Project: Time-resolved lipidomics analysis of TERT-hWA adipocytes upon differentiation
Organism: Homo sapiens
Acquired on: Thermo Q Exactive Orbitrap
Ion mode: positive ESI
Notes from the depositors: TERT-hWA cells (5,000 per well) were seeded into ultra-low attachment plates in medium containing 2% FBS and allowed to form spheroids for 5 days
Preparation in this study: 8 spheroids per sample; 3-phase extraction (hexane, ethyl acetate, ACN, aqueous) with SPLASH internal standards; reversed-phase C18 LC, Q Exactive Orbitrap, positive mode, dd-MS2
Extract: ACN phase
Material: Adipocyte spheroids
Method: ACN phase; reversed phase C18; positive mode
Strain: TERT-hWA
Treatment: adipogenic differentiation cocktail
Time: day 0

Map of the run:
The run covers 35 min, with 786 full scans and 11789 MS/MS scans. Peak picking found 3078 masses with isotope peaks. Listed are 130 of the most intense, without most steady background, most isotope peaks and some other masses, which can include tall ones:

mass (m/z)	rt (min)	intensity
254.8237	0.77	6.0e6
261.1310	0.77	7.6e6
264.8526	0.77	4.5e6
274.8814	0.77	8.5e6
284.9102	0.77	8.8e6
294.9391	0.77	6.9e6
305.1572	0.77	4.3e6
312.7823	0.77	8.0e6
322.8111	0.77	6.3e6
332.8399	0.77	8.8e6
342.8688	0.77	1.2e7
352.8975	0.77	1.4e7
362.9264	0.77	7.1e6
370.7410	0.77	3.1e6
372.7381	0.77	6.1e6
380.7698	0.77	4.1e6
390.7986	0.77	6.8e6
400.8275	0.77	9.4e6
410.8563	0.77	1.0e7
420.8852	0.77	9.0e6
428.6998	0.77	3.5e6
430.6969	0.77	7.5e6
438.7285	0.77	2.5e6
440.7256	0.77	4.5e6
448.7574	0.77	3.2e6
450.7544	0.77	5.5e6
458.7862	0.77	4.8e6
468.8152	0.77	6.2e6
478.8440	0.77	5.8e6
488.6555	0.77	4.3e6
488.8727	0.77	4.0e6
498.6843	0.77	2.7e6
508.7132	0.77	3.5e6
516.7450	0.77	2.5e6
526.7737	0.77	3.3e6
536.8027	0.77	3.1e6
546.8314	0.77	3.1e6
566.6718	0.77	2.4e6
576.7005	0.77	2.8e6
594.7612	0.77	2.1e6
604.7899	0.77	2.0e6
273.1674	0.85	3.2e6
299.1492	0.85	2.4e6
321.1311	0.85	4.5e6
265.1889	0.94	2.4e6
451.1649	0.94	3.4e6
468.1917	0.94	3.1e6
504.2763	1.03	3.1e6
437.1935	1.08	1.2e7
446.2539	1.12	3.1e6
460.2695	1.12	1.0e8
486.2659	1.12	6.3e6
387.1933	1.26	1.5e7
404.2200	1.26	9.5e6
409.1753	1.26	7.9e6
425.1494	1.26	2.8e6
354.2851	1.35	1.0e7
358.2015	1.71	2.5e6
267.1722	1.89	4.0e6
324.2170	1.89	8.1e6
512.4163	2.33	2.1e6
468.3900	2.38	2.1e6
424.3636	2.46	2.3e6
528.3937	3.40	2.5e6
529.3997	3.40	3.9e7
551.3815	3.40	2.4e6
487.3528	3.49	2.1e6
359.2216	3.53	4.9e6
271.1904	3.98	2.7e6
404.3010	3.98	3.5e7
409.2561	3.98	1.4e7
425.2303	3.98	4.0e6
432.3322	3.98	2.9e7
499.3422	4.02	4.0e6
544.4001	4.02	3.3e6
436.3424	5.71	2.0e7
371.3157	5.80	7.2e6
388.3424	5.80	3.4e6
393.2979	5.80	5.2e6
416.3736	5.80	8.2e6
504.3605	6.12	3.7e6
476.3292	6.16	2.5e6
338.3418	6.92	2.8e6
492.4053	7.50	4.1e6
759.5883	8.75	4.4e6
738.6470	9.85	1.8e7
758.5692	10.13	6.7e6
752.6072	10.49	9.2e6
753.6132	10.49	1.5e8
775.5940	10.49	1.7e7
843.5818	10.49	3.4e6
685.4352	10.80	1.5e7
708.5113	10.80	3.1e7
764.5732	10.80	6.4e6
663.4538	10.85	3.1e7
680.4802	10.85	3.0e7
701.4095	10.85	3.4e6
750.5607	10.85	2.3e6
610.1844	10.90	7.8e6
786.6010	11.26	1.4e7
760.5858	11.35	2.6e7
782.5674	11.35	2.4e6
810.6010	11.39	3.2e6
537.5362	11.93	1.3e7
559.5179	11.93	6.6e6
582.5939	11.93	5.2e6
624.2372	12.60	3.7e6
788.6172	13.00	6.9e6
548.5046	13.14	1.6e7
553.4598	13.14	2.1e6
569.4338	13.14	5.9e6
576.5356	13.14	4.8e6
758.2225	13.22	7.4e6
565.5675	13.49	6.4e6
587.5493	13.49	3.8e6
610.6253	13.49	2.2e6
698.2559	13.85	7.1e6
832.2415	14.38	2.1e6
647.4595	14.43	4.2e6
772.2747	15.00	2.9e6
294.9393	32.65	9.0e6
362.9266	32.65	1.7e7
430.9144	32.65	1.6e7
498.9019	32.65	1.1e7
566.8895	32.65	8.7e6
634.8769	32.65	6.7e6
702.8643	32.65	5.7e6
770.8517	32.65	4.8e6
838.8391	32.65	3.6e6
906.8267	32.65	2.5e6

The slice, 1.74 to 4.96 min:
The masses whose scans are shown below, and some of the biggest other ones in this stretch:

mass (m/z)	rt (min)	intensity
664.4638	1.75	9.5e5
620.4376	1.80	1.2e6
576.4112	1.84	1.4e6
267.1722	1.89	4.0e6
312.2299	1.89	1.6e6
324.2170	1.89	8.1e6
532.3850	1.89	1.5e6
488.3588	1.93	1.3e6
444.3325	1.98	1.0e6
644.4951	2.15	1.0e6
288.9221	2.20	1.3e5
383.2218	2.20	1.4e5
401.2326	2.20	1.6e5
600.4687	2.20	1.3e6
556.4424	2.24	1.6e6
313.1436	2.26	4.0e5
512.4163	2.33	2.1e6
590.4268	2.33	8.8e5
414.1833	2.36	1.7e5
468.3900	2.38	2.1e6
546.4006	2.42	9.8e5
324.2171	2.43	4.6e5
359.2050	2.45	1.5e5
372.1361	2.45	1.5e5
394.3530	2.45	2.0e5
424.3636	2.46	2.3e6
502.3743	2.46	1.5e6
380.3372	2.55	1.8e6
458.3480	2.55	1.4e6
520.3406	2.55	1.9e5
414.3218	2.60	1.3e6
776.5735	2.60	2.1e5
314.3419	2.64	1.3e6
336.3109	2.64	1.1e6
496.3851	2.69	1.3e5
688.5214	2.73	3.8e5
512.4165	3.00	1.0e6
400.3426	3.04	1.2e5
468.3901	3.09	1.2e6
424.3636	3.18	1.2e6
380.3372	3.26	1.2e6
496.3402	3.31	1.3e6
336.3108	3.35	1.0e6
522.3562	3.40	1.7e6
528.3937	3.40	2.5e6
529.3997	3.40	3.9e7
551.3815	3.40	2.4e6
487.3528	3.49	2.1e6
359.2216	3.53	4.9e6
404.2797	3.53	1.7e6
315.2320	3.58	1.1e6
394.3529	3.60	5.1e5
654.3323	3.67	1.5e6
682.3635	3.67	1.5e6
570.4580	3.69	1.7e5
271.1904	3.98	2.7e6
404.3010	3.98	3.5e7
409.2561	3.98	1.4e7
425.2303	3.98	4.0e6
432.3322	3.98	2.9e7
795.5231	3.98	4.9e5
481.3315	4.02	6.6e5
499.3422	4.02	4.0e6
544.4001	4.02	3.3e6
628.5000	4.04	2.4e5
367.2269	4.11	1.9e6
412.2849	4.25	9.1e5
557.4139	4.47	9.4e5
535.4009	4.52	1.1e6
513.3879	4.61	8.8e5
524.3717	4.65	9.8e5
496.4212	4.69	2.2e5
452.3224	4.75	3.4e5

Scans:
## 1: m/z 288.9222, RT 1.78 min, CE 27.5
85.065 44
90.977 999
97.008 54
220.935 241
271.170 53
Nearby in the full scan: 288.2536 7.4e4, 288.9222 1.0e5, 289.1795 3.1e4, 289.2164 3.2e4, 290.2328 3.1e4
Reads as inorganic or metal-containing ion. This scan alone may not settle the call. The spectrum may be mixed.

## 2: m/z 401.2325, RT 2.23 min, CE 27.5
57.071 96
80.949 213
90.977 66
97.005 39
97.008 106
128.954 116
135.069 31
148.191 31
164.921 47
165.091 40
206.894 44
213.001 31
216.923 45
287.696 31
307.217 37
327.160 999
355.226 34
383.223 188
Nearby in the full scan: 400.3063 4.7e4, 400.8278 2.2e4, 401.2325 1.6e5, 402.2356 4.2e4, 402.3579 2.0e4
C24H33O5+; most likely C24H32O5 as [M+H]+. No structure assigned.
Peak formulas, by exact mass: 383.223 C24H31O4+; 327.160 C20H23O4+; 57.071 C4H9+

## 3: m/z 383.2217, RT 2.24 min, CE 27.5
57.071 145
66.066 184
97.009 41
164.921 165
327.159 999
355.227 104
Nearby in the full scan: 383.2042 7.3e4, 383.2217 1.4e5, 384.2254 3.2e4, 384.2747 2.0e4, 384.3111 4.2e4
Elutes with scan 2, and together they fit one molecule, C24H32O5, as [M+H]+ there and [M+H-H2O]+ here. The ion is then C24H31O4+.
Peak formulas, by exact mass: 327.159 C20H23O4+; 57.071 C4H9+

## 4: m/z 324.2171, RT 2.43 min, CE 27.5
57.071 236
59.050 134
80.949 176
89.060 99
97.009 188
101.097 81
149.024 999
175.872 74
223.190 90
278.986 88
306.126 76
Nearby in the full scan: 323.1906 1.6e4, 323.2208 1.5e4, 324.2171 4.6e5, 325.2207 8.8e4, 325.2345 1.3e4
C18H30NO4+; most likely C18H26O4 as [M+NH4]+. No structure assigned. Likely class: Benzene and substituted derivatives.
Peak formulas, by exact mass: 149.024 C8H5O3+; 101.097 C6H13O+; 59.050 C3H7O+; 57.071 C4H9+

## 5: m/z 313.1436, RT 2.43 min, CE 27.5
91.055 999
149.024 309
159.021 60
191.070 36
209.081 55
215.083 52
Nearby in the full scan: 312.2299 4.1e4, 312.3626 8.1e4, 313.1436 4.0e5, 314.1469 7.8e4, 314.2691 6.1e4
[M+H]+ of C19H20O4; probably Benzyl butyl phthalate, CCCCOC(=O)c1ccccc1C(=O)OCc1ccccc1 or a near isomer.
Peak formulas, by exact mass: 209.081 C11H13O4+; 149.024 C8H5O3+; 91.055 C7H7+

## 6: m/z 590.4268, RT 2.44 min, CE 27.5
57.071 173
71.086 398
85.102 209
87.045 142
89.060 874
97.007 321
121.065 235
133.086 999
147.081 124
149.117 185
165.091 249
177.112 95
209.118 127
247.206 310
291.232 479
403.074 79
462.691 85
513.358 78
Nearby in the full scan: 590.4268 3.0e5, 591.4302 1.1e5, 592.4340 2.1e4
Tentatively CCCCCCCCCc1ccc(OCCOCCOCCOCCOCCOCCOCCOCCO)cc1 or a related isomer (C31H56O9, [M+NH4]+). Likely class: Phenol ethers.
Candidates for C31H56O9 [M+NH4]+, with the chance of each: CCCCCCCCCc1ccc(OCCOCCOCCOCCOCCOCCOCCOCCO)cc1: 42%; CCCCCCC(C)(C)c1ccc(OCCOCCOCCOCCOCCOCCOCCOCCO)cc1: 7%; CCC(C)CCC(CC)c1ccc(OCCOCCOCCOCCOCCOCCOCCOCCO)cc1: 3%; something else: 48%
Peak formulas, by exact mass: 291.232 C19H31O2+; 247.206 C17H27O+; 209.118 C12H17O3+; 165.091 C10H13O2+; 149.117 C7H17O3+; 147.081 C10H11O+; 121.065 C8H9O+; 87.045 C4H7O2+; 85.102 C6H13+; 71.086 C5H11+; 57.071 C4H9+

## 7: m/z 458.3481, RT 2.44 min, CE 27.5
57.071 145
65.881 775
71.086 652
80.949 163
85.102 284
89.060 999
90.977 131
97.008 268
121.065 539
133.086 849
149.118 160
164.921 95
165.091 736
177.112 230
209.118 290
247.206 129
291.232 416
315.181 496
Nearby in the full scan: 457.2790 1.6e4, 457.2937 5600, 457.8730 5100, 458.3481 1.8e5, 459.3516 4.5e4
Tentatively CCCCCCCCCc1ccc(OCCOCCOCCOCCOCCO)cc1 or a related isomer (C25H44O6, [M+NH4]+).
Candidates for C25H44O6 [M+NH4]+, with the chance of each: CCCCCCCCCc1ccc(OCCOCCOCCOCCOCCO)cc1: 17%; CCCCCCC(C)(C)c1ccc(OCCOCCOCCOCCOCCO)cc1: 13%; something else: 70%
Peak formulas, by exact mass: 315.181 C16H27O6+; 247.206 C17H27O+; 209.118 C12H17O3+; 165.091 C10H13O2+; 149.118 C7H17O3+; 121.065 C8H9O+; 85.102 C6H13+; 71.086 C5H11+; 57.071 C4H9+

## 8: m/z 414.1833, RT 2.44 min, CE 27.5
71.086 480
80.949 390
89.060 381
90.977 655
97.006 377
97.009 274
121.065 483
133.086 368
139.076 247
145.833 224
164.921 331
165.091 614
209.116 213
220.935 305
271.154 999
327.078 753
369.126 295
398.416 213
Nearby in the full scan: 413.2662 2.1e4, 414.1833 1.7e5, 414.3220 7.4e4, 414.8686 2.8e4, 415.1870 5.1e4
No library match. No confident formula. Losses from the precursor: C2H7N to 369.126. By mass alone: 165.091 C10H13O2+, 139.076 C8H11O2+, 133.086 C6H13O3+, 121.065 C8H9O+, 89.060 C4H9O2+.

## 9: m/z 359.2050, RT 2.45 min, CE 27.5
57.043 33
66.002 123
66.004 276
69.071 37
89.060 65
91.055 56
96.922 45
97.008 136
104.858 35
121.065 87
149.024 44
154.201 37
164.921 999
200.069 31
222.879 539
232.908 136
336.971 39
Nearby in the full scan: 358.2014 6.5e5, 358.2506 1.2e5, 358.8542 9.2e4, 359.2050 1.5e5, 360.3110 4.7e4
The ion is C21H28NO4+. The selected precursor is its M+1 isotope peak.

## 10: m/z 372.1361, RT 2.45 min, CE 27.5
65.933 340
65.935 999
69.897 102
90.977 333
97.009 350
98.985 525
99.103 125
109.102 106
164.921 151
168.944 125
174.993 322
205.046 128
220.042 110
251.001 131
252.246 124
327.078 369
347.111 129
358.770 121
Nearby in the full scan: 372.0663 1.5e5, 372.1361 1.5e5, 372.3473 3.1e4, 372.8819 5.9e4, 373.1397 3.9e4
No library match. No confident formula. Losses from the precursor: C2H7N to 327.078. By mass alone: 109.102 C8H13+. The spectrum may be mixed.

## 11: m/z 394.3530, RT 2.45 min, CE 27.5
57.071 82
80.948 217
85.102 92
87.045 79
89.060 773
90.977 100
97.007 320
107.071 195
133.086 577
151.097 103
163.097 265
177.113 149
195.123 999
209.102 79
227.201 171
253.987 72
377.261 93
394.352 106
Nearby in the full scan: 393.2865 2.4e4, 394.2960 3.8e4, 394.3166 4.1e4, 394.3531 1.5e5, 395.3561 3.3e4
C21H48NO5+; most likely C21H44O5 as [M+NH4]+. No structure assigned. Likely class: Organooxygen compounds.
Candidates for C21H44O5 [M+NH4]+, with the chance of each: 2-[2-[2-(2-tridecoxyethoxy)ethoxy]ethoxy]ethanol, CCCCCCCCCCCCCOCCOCCOCCOCCO: 23%; CCCCCCCCCCCC(C)OCCOCCOCCOCCO (in silico): 4%; something else: 73%
Peak formulas, by exact mass: 394.352 C21H48NO5+ (precursor); 195.123 C8H19O5+; 163.097 C7H15O4+; 151.097 C6H15O4+; 107.071 C4H11O3+; 87.045 C4H7O2+; 85.102 C6H13+; 57.071 C4H9+

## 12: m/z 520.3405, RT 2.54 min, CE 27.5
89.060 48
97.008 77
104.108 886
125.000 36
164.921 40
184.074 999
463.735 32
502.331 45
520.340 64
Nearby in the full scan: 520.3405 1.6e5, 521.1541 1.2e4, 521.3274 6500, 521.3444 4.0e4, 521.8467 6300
LPC 18:2, C26H50NO7P, [M+H]+; lysophosphatidylcholine by its class-specific fragments.
Peak formulas, by exact mass: 520.340 C26H51NO7P+ (precursor); 502.331 C26H49NO6P+; 184.074 C5H15NO4P+; 104.108 C5H14NO+

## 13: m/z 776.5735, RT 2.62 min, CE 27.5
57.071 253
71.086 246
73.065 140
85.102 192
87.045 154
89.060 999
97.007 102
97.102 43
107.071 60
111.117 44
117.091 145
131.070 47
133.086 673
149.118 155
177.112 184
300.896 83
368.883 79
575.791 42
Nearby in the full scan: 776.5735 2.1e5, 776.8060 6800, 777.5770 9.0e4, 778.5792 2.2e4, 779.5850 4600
C38H82NO14+; most likely C38H78O14 as [M+NH4]+. No structure assigned. Likely class: Organooxygen compounds.
Candidates for C38H78O14 [M+NH4]+, with the chance of each: CCCCCCCCCCCCOCCOCCOCCOCCOCCOCCOCCOCCOCCOCCOCCOCCOCCO: 47%; something else: 53%
Peak formulas, by exact mass: 177.112 C8H17O4+; 149.118 C7H17O3+; 133.086 C6H13O3+; 131.070 C6H11O3+; 117.091 C6H13O2+; 111.117 C8H15+; 107.071 C4H11O3+; 97.102 C7H13+; 89.060 C4H9O2+; 87.045 C4H7O2+; 85.102 C6H13+; 73.065 C4H9O+; 71.086 C5H11+; 57.071 C4H9+

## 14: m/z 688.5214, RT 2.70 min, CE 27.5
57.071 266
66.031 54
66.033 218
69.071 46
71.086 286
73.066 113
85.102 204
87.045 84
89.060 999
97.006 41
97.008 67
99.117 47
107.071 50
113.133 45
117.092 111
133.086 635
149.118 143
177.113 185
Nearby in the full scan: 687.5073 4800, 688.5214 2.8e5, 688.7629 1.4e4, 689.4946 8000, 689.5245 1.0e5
The ion is C34H74NO12+. Likely class: Organooxygen compounds.
Peak formulas, by exact mass: 177.113 C8H17O4+; 149.118 C7H17O3+; 133.086 C6H13O3+; 117.092 C6H13O2+; 113.133 C8H17+; 107.071 C4H11O3+; 99.117 C7H15+; 89.060 C4H9O2+; 87.045 C4H7O2+; 85.102 C6H13+; 73.066 C4H9O+; 71.086 C5H11+; 69.071 C5H9+; 57.071 C4H9+

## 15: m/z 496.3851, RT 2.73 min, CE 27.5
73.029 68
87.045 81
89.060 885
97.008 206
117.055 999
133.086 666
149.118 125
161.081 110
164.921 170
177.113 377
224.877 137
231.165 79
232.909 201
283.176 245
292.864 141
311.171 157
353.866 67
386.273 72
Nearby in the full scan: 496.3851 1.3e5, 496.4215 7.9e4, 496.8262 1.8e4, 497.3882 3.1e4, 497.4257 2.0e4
C25H54NO8+; most likely C25H50O8 as [M+NH4]+. No structure assigned. Likely class: Carboxylic acids and derivatives.
Candidates for C25H50O8 [M+NH4]+, with the chance of each: CCCCCCCCCCCCOCCOCCOCCOCCOCCOCC(=O)OC: 51%; something else: 49%
Peak formulas, by exact mass: 311.171 C13H27O8+; 283.176 C12H27O7+; 177.113 C8H17O4+; 161.081 C7H13O4+; 149.118 C7H17O3+; 133.086 C6H13O3+; 117.055 C5H9O3+; 89.060 C4H9O2+; 87.045 C4H7O2+; 73.029 C3H5O2+

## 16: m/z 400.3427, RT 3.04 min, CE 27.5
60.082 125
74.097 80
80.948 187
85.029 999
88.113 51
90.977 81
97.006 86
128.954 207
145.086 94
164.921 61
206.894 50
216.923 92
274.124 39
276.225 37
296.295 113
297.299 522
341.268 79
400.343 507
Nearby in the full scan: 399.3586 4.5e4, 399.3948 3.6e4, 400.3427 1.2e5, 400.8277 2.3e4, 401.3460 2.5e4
Lipid: CAR 16:0 (C23H45NO4, [M+H]+).
Peak formulas, by exact mass: 400.343 C23H46NO4+ (precursor); 296.295 C19H38NO+; 145.086 C7H13O3+; 88.113 C5H14N+; 85.029 C4H5O2+; 74.097 C4H12N+; 60.082 C3H10N+

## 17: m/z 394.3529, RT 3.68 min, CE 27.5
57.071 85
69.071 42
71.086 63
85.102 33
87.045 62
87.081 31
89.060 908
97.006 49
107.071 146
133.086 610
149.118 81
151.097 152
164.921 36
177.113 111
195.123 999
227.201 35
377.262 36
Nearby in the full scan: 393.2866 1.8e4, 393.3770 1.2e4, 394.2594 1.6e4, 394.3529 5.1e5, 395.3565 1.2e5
C21H48NO5+; most likely C21H44O5 as [M+NH4]+. No structure assigned. Likely class: Organooxygen compounds.
Candidates for C21H44O5 [M+NH4]+, with the chance of each: 2-[2-[2-(2-tridecoxyethoxy)ethoxy]ethoxy]ethanol, CCCCCCCCCCCCCOCCOCCOCCOCCO: 13%; 2-[2-[2-(2-tridecan-7-yloxyethoxy)ethoxy]ethoxy]ethanol, CCCCCCC(CCCCCC)OCCOCCOCCOCCO: 6%; CCCCCCCCCCCC(C)OCCOCCOCCOCCO (in silico): 4%; something else: 77%
Peak formulas, by exact mass: 195.123 C8H19O5+; 151.097 C6H15O4+; 149.118 C7H17O3+; 107.071 C4H11O3+; 87.045 C4H7O2+; 71.086 C5H11+; 69.071 C5H9+; 57.071 C4H9+

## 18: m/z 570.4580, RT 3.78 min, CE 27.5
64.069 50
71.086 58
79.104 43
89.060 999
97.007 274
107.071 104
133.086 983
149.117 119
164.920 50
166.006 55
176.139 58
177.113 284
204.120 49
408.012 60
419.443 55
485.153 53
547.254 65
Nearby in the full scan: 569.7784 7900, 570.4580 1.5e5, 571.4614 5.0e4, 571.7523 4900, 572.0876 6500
C29H64NO9+; most likely C29H60O9 as [M+NH4]+. No structure assigned. Likely class: Organooxygen compounds.
Candidates for C29H60O9 [M+NH4]+, with the chance of each: CCCCCCCCCCCCCOCCOCCOCCOCCOCCOCCOCCOCCO: 18%; CCCCCCCCCCCC(C)OCCOCCOCCOCCOCCOCCOCCOCCO: 10%; CCCCCCCCCCOCCOCCOCCOCCOCCOCCOCCOCCOC(C)C: 5%; CC(C)CCCCCCCCCCOCCOCCOCCOCCOCCOCCOCCOCCO: 3%; something else: 64%
Peak formulas, by exact mass: 177.113 C8H17O4+; 149.117 C7H17O3+; 133.086 C6H13O3+; 107.071 C4H11O3+; 89.060 C4H9O2+; 71.086 C5H11+

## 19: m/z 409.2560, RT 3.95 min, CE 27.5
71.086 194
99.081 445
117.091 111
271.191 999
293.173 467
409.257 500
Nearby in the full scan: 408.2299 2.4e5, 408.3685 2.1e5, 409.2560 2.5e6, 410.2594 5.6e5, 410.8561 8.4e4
[M+Na]+ of C21H38O6, probably Tricaproin (C6:0), CCCCCC(=O)OCC(COC(=O)CCCCC)OC(=O)CCCCC. Likely class: Glycerolipids.
Candidates for C21H38O6 [M+Na]+, with the chance of each: Tricaproin (C6:0), CCCCCC(=O)OCC(COC(=O)CCCCC)OC(=O)CCCCC: 71%; 2,3-bis(2-methylpentanoyloxy)propyl 2-methylpentanoate, CCCC(C)C(=O)OCC(COC(=O)C(C)CCC)OC(=O)C(C)CCC: 4%; 2,3-bis(2-ethylbutanoyloxy)propyl 2-ethylbutanoate, CCC(CC)C(=O)OCC(COC(=O)C(CC)CC)OC(=O)C(CC)CC: 4%; something else: 21%
Peak formulas, by exact mass: 409.257 C21H38NaO6+ (precursor); 293.173 C15H26NaO4+; 271.191 C15H27O4+; 117.091 C6H13O2+ (piece *OC(=O)CCCCC); 99.081 C6H11O+ (piece *C(=O)CCCCC); 71.086 C5H11+ (piece *CCCCC)

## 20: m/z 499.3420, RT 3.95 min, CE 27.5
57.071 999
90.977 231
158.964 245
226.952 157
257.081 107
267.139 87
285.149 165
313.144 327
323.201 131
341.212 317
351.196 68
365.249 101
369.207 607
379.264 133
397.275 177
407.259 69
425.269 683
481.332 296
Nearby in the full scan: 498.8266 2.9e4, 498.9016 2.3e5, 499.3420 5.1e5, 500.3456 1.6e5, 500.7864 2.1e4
C31H47O5+; most likely C31H46O5 as [M+H]+. No structure assigned.
Peak formulas, by exact mass: 481.332 C31H45O4+; 425.269 C27H37O4+; 397.275 C26H37O3+; 379.264 C26H35O2+; 369.207 C23H29O4+; 365.249 C25H33O2+; 341.212 C22H29O3+; 323.201 C22H27O2+; 313.144 C19H21O4+; 285.149 C18H21O3+; 267.139 C18H19O2+; 257.081 C15H13O4+; 57.071 C4H9+

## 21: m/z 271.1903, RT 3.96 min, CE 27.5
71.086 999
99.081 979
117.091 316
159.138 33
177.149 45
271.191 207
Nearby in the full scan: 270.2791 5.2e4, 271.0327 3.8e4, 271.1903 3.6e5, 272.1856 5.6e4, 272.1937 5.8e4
Elutes with scan 19, whose fragments include this mass, so it may be a piece formed before the scan. Without that clue: The ion is C15H27O4+.
Candidates, with the chance of each: 2,3-dihexanoyl-glycerol, CCCCCC(=O)OCC(CO)OC(=O)CCCCC as [M+H-H2O]+: 12%; 3-hexanoyloxyprop-2-enyl hexanoate, CCCCCC(=O)OC=CCOC(=O)CCCCC as [M+H]+: 9%; something else: 79%
Peak formulas, by exact mass: 271.191 C15H27O4+ (precursor); 177.149 C9H21O3+; 117.091 C6H13O2+; 99.081 C6H11O+; 71.086 C5H11+

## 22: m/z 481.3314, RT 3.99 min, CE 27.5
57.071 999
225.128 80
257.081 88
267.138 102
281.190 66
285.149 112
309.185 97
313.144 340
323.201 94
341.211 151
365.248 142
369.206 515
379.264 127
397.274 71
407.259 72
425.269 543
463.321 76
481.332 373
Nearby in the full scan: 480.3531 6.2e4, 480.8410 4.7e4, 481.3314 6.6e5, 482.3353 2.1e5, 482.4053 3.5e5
Elutes with scan 20, and the two masses fit one molecule, C31H46O5, as [M+H]+ there and [M+H-H2O]+ here. So this ion is probably C31H45O4+.
Peak formulas, by exact mass: 481.332 C31H45O4+ (precursor); 463.321 C31H43O3+; 425.269 C27H37O4+; 407.259 C27H35O3+; 397.274 C26H37O3+; 379.264 C26H35O2+; 369.206 C23H29O4+; 365.248 C25H33O2+; 341.211 C22H29O3+; 323.201 C22H27O2+; 313.144 C19H21O4+; 309.185 C21H25O2+; 285.149 C18H21O3+; 281.190 C20H25O+; 267.138 C18H19O2+; 257.081 C15H13O4+; 225.128 C16H17O+; 57.071 C4H9+

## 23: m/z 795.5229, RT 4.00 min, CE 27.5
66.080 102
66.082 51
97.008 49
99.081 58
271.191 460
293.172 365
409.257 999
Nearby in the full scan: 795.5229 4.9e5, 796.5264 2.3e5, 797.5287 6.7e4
Appears at about the same time as scan 19, and together they fit one molecule, C21H38O6, as [M+Na]+ there and [2M+Na]+ here. So this ion is probably C42H76NaO12+.
Peak formulas, by exact mass: 409.257 C21H38NaO6+; 293.172 C15H26NaO4+; 271.191 C15H27O4+; 99.081 C6H11O+

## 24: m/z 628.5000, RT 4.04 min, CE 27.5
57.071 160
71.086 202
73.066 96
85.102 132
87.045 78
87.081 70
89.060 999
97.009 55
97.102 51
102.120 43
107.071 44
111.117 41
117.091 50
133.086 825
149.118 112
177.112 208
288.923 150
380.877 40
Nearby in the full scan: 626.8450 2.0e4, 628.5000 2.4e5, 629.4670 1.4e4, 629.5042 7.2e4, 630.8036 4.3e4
C32H70NO10+; most likely C32H66O10 as [M+NH4]+. No structure assigned. Likely class: Organooxygen compounds.
Candidates for C32H66O10 [M+NH4]+, with the chance of each: CCCCCCCCCCCCCCOCCOCCOCCOCCOCCOCCOCCOCCOCCO: 50%; something else: 50%
Peak formulas, by exact mass: 177.112 C8H17O4+; 149.118 C7H17O3+; 133.086 C6H13O3+; 117.091 C6H13O2+; 111.117 C8H15+; 107.071 C4H11O3+; 97.102 C7H13+; 89.060 C4H9O2+; 87.081 C5H11O+; 87.045 C4H7O2+; 85.102 C6H13+; 73.066 C4H9O+; 71.086 C5H11+; 57.071 C4H9+

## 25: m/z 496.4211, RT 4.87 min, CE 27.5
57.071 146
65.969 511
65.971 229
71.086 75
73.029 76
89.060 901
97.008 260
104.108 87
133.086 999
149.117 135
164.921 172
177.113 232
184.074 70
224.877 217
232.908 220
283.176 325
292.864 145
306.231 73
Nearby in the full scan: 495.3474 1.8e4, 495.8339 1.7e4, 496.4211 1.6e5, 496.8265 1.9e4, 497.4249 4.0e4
C26H58NO7+; most likely C26H54O7 as [M+NH4]+. No structure assigned.
Peak formulas, by exact mass: 283.176 C12H27O7+; 149.117 C7H17O3+; 73.029 C3H5O2+; 71.086 C5H11+; 57.071 C4H9+

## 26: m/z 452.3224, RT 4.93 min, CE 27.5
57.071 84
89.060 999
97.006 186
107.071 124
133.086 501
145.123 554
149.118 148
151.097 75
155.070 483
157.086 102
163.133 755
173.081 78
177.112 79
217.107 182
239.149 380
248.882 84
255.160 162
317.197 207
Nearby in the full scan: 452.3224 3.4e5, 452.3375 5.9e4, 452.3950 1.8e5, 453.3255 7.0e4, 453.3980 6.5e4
[M+NH4]+ of C22H42O8, probably Bis[2-(2-butoxyethoxy)ethyl] hexandioate, CCCCOCCOCCOC(=O)CCCCC(=O)OCCOCCOCCCC.
Candidates for C22H42O8 [M+NH4]+, with the chance of each: Bis[2-(2-butoxyethoxy)ethyl] hexandioate, CCCCOCCOCCOC(=O)CCCCC(=O)OCCOCCOCCCC: 71%; something else: 29%
Peak formulas, by exact mass: 239.149 C10H23O6+; 217.107 C10H17O5+; 177.112 C8H17O4+; 173.081 C8H13O4+; 163.133 C8H19O3+ (piece *OCCOCCOCCCC); 157.086 C8H13O3+; 155.070 C8H11O3+; 151.097 C6H15O4+; 149.118 C7H17O3+; 145.123 C8H17O2+ (piece *CCOCCOCCCC); 133.086 C6H13O3+; 107.071 C4H11O3+; 89.060 C4H9O2+; 57.071 C4H9+ (piece *CCCC)

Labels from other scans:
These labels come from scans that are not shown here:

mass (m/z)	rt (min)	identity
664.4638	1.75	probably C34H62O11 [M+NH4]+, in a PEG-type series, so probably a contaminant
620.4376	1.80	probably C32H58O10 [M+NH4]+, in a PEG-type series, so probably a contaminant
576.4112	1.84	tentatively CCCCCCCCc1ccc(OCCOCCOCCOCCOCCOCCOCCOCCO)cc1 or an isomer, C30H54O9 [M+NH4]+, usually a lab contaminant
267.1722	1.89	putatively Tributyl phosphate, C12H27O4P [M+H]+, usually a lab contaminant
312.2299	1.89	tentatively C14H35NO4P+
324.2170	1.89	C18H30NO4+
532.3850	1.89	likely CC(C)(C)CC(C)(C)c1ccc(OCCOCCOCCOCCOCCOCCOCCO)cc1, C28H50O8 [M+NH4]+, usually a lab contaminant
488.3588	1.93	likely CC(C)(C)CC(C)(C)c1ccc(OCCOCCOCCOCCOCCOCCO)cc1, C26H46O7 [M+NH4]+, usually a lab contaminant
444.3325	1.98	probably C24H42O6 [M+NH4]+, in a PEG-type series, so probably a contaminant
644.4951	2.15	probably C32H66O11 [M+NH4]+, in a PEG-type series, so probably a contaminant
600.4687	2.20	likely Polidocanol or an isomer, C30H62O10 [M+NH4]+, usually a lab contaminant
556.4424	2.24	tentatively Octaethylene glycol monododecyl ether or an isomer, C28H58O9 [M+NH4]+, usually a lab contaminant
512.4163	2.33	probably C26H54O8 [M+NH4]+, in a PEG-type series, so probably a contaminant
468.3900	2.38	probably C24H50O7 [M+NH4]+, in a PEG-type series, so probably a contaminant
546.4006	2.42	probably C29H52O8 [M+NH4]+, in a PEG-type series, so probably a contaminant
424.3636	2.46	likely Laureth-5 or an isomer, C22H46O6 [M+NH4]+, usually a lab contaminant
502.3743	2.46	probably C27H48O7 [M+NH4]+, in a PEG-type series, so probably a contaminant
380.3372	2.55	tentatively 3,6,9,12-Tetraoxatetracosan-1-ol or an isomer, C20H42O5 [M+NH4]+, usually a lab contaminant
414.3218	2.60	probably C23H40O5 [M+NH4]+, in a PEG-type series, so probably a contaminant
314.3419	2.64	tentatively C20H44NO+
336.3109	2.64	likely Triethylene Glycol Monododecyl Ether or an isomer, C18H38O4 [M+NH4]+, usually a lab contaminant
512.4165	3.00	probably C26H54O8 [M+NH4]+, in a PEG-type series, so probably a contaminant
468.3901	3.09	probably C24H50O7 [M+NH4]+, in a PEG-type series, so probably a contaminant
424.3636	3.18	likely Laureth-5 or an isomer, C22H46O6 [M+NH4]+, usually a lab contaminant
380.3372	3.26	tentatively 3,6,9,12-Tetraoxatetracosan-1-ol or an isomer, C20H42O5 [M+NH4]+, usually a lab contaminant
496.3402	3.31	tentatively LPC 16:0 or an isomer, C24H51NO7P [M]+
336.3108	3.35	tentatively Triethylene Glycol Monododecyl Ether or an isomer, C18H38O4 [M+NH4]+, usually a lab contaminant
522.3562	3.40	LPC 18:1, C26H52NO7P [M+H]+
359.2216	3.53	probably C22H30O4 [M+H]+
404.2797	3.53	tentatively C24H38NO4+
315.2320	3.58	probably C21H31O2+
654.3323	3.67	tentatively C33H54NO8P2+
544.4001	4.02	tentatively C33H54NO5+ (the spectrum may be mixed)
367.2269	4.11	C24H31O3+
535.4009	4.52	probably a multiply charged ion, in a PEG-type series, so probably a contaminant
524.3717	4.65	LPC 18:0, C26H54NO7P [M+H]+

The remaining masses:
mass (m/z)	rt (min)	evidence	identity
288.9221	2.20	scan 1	probably an inorganic or metal-containing ion
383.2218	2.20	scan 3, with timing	probably [M+H-H2O]+ of the molecule that gives 401.2326 (C24H32O5)
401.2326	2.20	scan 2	probably C24H32O5 [M+H]+
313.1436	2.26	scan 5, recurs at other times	likely Benzyl butyl phthalate or an isomer, C19H20O4 [M+H]+, usually a lab contaminant (perhaps background, or a peak's tail)
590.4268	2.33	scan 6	tentatively CCCCCCCCCc1ccc(OCCOCCOCCOCCOCCOCCOCCOCCO)cc1 or an isomer, C31H56O9 [M+NH4]+, usually a lab contaminant
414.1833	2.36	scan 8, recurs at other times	unassigned (perhaps background, or a peak's tail)
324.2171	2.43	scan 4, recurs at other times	probably C18H26O4 [M+NH4]+ (perhaps background, or a peak's tail)
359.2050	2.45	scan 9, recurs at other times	perhaps an isotope peak of C21H28NO4+ (perhaps background, or a peak's tail)
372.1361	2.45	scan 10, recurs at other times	unassigned (perhaps background, or a peak's tail)
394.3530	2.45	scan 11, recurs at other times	probably C21H44O5 [M+NH4]+ (perhaps background, or a peak's tail)
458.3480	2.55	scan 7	tentatively CCCCCCCCCc1ccc(OCCOCCOCCOCCOCCO)cc1 or an isomer, C25H44O6 [M+NH4]+, usually a lab contaminant
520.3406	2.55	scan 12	LPC 18:2, C26H50NO7P [M+H]+
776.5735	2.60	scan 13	probably C38H78O14 [M+NH4]+, in a PEG-type series, so probably a contaminant
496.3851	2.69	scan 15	probably C25H50O8 [M+NH4]+, in a PEG-type series, so probably a contaminant
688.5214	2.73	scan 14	C34H74NO12+, in a PEG-type series, so probably a contaminant
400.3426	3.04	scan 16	CAR 16:0, C23H45NO4 [M+H]+
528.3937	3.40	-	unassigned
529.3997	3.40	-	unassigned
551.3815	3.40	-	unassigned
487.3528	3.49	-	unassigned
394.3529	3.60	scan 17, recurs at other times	probably C21H44O5 [M+NH4]+ (perhaps background, or a peak's tail)
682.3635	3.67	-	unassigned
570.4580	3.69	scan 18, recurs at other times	probably C29H60O9 [M+NH4]+ (perhaps background, or a peak's tail)
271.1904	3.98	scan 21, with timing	C15H27O4+, probably an in-source fragment of the molecule that gives 409.2561 (likely Tricaproin (C6:0)), often an added standard
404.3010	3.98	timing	probably [M+NH4]+ of the molecule that gives 409.2561 (likely Tricaproin (C6:0)), often an added standard
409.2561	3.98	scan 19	likely Tricaproin (C6:0), C21H38O6 [M+Na]+, often an added standard
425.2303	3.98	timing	probably [M+K]+ of the molecule that gives 409.2561 (likely Tricaproin (C6:0)), often an added standard
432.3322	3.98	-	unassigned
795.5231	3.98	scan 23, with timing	probably [2M+Na]+ of the molecule that gives 409.2561 (likely Tricaproin (C6:0)), often an added standard
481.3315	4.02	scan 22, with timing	probably [M+H-H2O]+ of the molecule that gives 499.3422 (C31H46O5)
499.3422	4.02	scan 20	probably C31H46O5 [M+H]+
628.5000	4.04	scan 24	probably C32H66O10 [M+NH4]+
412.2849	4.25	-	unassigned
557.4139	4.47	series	likely an ethoxylated polymer, in a series 44.026 Da apart in neutral mass
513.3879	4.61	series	likely an ethoxylated polymer, in a series 44.026 Da apart in neutral mass
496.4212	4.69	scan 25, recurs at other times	probably C26H54O7 [M+NH4]+ (perhaps background, or a peak's tail)
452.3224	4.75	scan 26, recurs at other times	likely Bis[2-(2-butoxyethoxy)ethyl] hexandioate, C22H42O8 [M+NH4]+, usually a lab contaminant (perhaps background, or a peak's tail)

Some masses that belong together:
- At 2.20 min, 2 masses probably come from one molecule, C24H32O5: 401.2326 [M+H]+ and 383.2218 [M+H-H2O]+.
- At 3.98 min, 5 masses probably come from one molecule, likely Tricaproin (C6:0) (C21H38O6), often an added standard: 409.2561 [M+Na]+, 404.3010 [M+NH4]+, 425.2303 [M+K]+, 795.5231 [2M+Na]+ and 271.1904 fragment.
- At 4.02 min, 2 masses probably come from one molecule, C31H46O5: 499.3422 [M+H]+ and 481.3315 [M+H-H2O]+.